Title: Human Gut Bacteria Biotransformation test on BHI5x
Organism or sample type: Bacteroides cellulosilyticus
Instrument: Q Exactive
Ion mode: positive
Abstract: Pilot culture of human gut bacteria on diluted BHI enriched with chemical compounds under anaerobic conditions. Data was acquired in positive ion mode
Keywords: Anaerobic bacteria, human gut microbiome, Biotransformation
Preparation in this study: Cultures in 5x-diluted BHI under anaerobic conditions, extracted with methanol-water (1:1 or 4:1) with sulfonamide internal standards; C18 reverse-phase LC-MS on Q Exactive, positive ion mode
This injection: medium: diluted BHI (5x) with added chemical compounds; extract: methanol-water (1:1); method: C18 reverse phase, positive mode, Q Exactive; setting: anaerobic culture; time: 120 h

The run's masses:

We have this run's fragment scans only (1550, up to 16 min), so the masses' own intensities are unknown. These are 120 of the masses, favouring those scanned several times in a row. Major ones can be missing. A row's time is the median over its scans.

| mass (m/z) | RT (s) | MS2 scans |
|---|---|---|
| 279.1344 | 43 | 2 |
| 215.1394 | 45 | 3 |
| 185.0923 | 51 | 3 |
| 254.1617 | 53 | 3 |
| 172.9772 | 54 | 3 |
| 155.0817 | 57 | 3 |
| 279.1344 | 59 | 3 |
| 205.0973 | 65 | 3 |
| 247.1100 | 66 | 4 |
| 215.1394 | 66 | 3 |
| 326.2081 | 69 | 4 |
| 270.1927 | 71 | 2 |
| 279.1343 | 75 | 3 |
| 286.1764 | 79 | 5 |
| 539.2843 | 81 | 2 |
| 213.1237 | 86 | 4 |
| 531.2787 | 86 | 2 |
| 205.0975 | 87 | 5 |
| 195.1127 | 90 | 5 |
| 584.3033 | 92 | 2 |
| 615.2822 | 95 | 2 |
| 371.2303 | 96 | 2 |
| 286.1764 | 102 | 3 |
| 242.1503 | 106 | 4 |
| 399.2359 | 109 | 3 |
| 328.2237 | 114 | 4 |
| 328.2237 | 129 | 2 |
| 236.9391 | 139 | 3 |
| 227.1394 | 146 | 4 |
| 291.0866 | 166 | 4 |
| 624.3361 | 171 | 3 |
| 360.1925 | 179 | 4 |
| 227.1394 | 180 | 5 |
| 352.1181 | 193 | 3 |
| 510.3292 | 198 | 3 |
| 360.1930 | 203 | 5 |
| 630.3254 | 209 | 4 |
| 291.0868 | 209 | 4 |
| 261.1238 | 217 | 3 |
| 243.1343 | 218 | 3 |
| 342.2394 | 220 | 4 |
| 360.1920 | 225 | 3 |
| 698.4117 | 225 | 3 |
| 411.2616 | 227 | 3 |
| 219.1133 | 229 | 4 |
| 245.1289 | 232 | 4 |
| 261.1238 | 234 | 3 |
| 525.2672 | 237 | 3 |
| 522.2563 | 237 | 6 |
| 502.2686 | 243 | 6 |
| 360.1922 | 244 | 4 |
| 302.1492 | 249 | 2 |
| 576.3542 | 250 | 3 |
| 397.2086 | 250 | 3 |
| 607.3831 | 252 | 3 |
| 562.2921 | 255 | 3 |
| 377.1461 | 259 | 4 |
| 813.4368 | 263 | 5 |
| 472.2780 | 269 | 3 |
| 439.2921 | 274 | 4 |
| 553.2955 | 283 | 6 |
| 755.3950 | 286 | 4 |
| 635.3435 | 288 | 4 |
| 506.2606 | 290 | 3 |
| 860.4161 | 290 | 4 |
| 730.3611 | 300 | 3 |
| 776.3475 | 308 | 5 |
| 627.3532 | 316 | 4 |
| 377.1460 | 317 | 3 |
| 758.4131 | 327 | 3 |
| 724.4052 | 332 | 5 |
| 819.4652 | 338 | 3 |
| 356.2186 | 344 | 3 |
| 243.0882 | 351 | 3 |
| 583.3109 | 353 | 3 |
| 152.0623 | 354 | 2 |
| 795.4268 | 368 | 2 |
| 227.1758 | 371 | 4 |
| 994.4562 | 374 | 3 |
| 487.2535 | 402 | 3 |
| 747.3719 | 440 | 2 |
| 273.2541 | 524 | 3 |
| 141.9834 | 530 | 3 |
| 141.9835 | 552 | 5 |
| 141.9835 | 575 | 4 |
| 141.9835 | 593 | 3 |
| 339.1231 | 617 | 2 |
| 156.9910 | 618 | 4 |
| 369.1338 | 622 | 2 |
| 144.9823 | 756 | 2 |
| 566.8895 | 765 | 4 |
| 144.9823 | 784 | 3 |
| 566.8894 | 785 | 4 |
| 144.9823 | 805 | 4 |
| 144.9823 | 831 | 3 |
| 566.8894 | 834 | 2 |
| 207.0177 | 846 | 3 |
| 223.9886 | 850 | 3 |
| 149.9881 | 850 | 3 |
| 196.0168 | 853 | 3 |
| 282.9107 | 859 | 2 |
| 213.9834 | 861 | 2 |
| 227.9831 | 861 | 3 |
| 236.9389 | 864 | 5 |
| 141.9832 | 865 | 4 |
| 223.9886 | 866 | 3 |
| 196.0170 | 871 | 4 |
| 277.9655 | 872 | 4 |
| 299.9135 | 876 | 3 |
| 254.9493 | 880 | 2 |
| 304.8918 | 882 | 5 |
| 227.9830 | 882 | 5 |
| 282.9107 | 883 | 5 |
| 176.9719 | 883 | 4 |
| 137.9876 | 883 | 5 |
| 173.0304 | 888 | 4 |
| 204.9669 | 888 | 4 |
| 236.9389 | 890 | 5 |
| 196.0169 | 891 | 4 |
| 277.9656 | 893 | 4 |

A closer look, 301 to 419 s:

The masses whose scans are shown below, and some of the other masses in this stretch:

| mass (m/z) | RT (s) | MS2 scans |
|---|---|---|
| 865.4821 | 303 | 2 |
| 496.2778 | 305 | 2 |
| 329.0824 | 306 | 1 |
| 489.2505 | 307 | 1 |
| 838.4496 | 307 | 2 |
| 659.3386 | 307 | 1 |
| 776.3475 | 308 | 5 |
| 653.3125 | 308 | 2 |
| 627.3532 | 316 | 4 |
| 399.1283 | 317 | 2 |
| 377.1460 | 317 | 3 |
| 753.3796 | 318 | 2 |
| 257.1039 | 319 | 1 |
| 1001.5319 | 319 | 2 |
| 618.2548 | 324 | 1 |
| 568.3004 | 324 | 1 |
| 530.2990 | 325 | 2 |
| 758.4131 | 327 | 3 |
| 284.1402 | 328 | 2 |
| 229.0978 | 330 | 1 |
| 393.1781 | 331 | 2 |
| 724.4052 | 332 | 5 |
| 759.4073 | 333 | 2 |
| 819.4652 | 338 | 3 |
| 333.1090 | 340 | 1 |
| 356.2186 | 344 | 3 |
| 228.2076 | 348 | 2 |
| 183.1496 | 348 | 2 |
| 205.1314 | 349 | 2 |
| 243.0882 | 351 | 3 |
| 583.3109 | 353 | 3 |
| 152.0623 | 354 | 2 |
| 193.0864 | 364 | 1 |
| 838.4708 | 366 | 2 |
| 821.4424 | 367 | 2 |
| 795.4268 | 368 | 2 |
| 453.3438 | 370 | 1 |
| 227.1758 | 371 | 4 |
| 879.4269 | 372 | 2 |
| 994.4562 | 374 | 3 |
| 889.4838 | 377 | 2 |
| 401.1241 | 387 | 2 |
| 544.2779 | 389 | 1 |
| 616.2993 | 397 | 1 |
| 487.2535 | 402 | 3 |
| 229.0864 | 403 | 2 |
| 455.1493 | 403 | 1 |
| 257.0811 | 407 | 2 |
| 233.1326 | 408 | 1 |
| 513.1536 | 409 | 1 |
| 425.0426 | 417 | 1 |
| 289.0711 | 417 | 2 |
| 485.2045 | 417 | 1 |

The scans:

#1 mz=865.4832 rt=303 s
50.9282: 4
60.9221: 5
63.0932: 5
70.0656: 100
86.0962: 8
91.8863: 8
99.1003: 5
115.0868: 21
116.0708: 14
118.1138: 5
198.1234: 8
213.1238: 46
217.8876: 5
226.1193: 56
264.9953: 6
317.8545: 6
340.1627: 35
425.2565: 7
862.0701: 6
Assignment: Ion C39H65N10O12+, likely [M+H]+ of C39H64N10O12; structure open. Likely class: Polypeptides.

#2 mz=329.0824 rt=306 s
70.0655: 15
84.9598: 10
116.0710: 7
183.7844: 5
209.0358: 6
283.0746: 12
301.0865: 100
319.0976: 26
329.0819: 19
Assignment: Losses from the precursor: CO to 301.0865. Small ions: 116.0710 C5H10NO2+, 70.0655 C4H8N+. Possible markers: 70.0655 (proline immonium). Ranked ion formulas (unconfirmed): C15H19Cl2N2O2+, score 0.47.

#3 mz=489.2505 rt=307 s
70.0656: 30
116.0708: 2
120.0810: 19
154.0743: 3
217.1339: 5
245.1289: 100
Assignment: The ion is C28H33N4O4+. Likely class: Carboxylic acids and derivatives.

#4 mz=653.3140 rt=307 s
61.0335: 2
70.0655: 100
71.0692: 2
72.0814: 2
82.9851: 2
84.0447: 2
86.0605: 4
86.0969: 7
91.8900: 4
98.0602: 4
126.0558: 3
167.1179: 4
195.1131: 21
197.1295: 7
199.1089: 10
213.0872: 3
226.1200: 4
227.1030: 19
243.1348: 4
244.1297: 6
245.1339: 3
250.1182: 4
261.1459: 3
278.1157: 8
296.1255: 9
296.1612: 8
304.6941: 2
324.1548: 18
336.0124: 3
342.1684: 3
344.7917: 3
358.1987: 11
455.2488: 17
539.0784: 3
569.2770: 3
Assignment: Ion formula probably C29H45N6O11+.

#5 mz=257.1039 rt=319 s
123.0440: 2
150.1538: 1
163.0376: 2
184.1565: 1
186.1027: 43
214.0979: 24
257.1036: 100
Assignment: The ion is C13H13N4O2+. Likely class: Pteridines and derivatives.

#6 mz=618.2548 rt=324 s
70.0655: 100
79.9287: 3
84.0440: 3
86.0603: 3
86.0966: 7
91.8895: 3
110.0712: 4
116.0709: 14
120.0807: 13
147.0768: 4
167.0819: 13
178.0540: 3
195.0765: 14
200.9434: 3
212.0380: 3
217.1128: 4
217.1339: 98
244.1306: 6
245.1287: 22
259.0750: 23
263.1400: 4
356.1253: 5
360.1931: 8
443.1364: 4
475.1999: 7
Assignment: Small ions: 167.0819 C8H11N2O2+, 120.0807 C8H10N+, 116.0709 C5H10NO2+, 86.0966 C5H12N+, 70.0655 C4H8N+. Possible markers: 70.0655 (proline immonium).

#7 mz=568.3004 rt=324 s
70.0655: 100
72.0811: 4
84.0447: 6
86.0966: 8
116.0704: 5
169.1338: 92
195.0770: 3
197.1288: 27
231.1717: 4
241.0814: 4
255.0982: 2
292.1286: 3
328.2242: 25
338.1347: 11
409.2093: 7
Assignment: Ion C26H42N5O9+, likely [M+H]+ of C26H41N5O9; structure open. Likely class: Polypeptides.
Chance of each structure for C26H41N5O9 [M+H]+:
CC(C)CC(NC(=O)C(NC(=O)C1CCCN1C(=O)C(CCC(=O)O)NC(=O)C1CCC(=O)N1)C(C)C)C(=O)O (in silico) 0.12
other 0.88

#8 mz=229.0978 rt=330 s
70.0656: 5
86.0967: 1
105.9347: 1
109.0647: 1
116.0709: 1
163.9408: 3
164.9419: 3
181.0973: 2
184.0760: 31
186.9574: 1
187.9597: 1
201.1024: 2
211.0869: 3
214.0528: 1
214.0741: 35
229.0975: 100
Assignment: Formula only (level 4): ion C13H13N2O2+; adduct uncertain.

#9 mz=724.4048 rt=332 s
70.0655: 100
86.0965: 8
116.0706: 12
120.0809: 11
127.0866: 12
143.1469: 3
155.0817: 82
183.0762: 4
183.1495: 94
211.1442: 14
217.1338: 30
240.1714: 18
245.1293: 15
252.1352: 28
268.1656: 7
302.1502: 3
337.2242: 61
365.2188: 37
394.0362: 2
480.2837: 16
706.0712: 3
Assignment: Ion C37H54N7O8+, likely [M+H]+ of C37H53N7O8; structure open. Likely class: Polypeptides.
Chance of each structure for C37H53N7O8 [M+H]+:
CCC(C)C(NC(=O)C1CCCN1C(=O)CNC(=O)C1CCCN1C(=O)C(Cc1ccccc1)NC(=O)C1CCCN1)C(=O)N1CCCC1C(=O)O (in silico) 0.09
CC(C)CC(NC(=O)C1CCCN1C(=O)CNC(=O)C1CCCN1C(=O)C(Cc1ccccc1)NC(=O)C1CCCN1)C(=O)N1CCCC1C(=O)O (in silico) 0.03
other 0.88

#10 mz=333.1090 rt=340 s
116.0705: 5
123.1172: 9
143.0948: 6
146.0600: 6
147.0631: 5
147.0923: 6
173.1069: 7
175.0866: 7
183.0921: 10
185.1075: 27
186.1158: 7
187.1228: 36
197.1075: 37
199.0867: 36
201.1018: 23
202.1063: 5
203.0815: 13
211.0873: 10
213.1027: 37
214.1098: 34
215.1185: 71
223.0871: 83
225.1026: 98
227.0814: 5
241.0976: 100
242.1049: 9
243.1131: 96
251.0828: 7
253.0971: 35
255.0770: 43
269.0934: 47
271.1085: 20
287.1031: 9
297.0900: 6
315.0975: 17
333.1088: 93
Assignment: Ion C16H17N2O6+, likely [M+H]+ of C16H16N2O6; structure open.

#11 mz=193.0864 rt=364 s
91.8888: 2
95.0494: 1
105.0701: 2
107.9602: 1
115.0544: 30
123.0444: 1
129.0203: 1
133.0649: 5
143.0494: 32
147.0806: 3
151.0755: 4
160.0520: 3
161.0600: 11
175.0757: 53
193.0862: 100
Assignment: The ion is C11H13O3+. Likely class: Cinnamic acids and derivatives.

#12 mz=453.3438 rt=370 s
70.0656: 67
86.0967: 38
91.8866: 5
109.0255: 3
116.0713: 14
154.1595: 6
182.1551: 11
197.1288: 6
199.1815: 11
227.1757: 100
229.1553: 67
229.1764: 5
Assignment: The ion is C24H45N4O4+. Likely class: Carboxylic acids and derivatives.

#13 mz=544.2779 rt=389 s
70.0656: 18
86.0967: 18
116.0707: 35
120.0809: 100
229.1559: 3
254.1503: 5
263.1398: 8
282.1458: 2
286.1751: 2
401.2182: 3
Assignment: The ion is C27H38N5O7+. Likely class: Polypeptides.

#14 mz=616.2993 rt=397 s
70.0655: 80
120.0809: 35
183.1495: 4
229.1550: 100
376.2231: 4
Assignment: Ion C30H42N5O9+, likely [M+H]+ of C30H41N5O9; structure open.
Chance of each structure for C30H41N5O9 [M+H]+:
CCC(C)C(NC(=O)C1CCCN1C(=O)C(Cc1ccccc1)NC(=O)C(CCC(=O)O)NC(=O)C1CCC(=O)N1)C(=O)O (in silico) 0.12
CC(C)CC(NC(=O)C1CCCN1C(=O)C(Cc1ccccc1)NC(=O)C(CCC(=O)O)NC(=O)C1CCC(=O)N1)C(=O)O (in silico) 0.09
other 0.79

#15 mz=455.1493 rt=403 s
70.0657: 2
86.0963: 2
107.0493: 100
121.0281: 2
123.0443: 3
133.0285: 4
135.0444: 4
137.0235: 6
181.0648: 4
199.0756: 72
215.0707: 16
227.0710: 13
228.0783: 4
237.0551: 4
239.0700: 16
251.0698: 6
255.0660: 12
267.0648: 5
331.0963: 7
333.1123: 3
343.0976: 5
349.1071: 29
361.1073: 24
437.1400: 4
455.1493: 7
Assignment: epsilon-viniferin, C28H22O6, [M+H]+, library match (level 2). SMILES Oc1ccc(C=Cc2cc(O)cc3c2C(c2cc(O)cc(O)c2)C(c2ccc(O)cc2)O3)cc1 Isomers are not excluded. Class: Phenylpropanoids and polyketides > 2-arylbenzofuran flavonoids.

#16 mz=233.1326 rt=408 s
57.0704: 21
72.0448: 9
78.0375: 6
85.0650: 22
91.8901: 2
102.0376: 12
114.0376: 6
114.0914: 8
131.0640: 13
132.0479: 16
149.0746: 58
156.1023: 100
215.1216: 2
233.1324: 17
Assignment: Ion C10H21N2O2S+, likely [M+H]+ of C10H20N2O2S; structure open. Likely class: Carboxylic acids and derivatives.
Chance of each structure for C10H20N2O2S [M+H]+:
CCC(C)C(=O)NCCC(=O)NCCS (in silico) 0.15
other 0.85

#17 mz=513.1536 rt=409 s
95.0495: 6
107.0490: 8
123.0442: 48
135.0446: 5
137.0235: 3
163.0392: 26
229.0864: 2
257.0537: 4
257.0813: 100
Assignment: The ion is C30H25O8+. Likely class: Isoflavonoids.

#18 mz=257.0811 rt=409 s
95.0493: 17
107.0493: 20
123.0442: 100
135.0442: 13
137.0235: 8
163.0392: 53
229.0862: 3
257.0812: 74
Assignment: [M+H]+, C15H12O4, O=C1c2ccc(O)cc2OCC1c1ccc(O)cc1, Dihydrodaidzein [level 2] A positional isomer or stereoisomer could give the same spectrum. Belongs to Phenylpropanoids and polyketides > Isoflavonoids.

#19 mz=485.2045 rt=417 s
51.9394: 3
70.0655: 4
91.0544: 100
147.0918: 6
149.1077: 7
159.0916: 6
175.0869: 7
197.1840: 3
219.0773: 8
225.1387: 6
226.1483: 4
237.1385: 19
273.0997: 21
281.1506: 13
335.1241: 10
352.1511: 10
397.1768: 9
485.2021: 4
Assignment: Ion C24H29N4O7+, likely [M+H]+ of C24H28N4O7; structure open.

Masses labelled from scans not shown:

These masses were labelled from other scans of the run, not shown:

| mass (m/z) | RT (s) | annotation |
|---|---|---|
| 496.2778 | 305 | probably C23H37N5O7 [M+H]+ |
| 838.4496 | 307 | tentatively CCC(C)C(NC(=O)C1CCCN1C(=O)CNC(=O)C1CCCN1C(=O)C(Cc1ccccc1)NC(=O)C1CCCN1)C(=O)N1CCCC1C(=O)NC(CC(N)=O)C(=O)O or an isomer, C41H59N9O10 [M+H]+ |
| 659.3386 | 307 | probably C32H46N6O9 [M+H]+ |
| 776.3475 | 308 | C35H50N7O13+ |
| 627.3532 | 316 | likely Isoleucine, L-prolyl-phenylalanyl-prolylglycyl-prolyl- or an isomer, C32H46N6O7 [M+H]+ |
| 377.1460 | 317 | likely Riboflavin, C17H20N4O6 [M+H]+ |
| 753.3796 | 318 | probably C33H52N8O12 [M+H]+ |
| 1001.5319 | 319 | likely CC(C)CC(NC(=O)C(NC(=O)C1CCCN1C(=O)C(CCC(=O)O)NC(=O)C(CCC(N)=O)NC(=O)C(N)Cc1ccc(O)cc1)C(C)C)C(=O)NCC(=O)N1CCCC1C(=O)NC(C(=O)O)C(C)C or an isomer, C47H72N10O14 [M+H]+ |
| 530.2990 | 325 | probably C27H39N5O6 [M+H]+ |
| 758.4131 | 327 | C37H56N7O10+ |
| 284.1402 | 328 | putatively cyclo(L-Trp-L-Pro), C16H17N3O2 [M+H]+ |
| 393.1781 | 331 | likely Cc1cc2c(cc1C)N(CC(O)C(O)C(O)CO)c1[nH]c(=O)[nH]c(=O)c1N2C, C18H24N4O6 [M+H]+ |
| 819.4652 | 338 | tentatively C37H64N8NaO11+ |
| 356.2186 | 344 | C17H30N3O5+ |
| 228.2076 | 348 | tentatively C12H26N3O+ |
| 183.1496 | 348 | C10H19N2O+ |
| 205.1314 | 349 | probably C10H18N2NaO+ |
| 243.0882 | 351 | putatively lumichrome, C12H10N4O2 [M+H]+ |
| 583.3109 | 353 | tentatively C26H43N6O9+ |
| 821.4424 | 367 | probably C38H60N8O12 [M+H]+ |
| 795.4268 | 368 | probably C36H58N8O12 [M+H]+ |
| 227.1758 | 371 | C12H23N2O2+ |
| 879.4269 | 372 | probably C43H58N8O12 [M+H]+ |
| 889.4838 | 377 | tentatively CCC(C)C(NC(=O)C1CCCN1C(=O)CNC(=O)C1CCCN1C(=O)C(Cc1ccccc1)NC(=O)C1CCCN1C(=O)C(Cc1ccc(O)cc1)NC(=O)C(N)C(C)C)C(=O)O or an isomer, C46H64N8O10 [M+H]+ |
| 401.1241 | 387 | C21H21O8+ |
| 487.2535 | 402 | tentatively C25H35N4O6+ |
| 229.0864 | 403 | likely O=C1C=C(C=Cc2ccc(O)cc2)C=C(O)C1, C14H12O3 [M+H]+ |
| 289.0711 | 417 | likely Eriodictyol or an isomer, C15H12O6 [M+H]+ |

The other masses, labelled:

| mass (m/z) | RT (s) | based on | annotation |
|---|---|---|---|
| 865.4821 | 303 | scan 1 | probably C39H64N10O12 [M+H]+ |
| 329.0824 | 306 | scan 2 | no label |
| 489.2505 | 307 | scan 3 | C28H33N4O4+ |
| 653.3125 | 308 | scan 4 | tentatively C29H45N6O11+ |
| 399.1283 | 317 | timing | probably [M+Na]+ of the molecule that gives 377.1460 (likely Riboflavin) |
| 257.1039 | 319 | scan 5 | C13H13N4O2+ |
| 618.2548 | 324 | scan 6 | no label |
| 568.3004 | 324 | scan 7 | probably C26H41N5O9 [M+H]+ |
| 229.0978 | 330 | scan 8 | C13H13N2O2+ |
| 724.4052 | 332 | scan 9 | probably C37H53N7O8 [M+H]+ |
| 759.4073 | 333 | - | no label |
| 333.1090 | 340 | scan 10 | probably C16H16N2O6 [M+H]+ |
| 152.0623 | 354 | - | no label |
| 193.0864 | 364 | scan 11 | C11H13O3+ |
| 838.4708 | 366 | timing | probably [M+NH4]+ of the molecule that gives 821.4424 (C38H60N8O12) |
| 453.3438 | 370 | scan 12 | C24H45N4O4+ |
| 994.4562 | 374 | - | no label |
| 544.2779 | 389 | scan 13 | C27H38N5O7+ |
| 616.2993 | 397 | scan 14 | probably C30H41N5O9 [M+H]+ |
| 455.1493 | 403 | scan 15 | putatively epsilon-viniferin, C28H22O6 [M+H]+ |
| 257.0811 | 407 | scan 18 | putatively Dihydrodaidzein, C15H12O4 [M+H]+ |
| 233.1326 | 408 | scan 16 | probably C10H20N2O2S [M+H]+ |
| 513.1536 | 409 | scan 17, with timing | probably [2M+H]+ of the molecule that gives 257.0811 (putatively Dihydrodaidzein) |
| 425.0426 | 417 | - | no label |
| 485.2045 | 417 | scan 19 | probably C24H28N4O7 [M+H]+ |

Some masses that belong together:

- At 317 s, 2 masses probably come from one molecule, likely Riboflavin (C17H20N4O6): 377.1460 [M+H]+ and 399.1283 [M+Na]+.
- At 367 s, 2 masses probably come from one molecule, C38H60N8O12: 821.4424 [M+H]+ and 838.4708 [M+NH4]+.
- At 407 s, 2 masses probably come from one molecule, putatively Dihydrodaidzein (C15H12O4): 257.0811 [M+H]+ and 513.1536 [2M+H]+.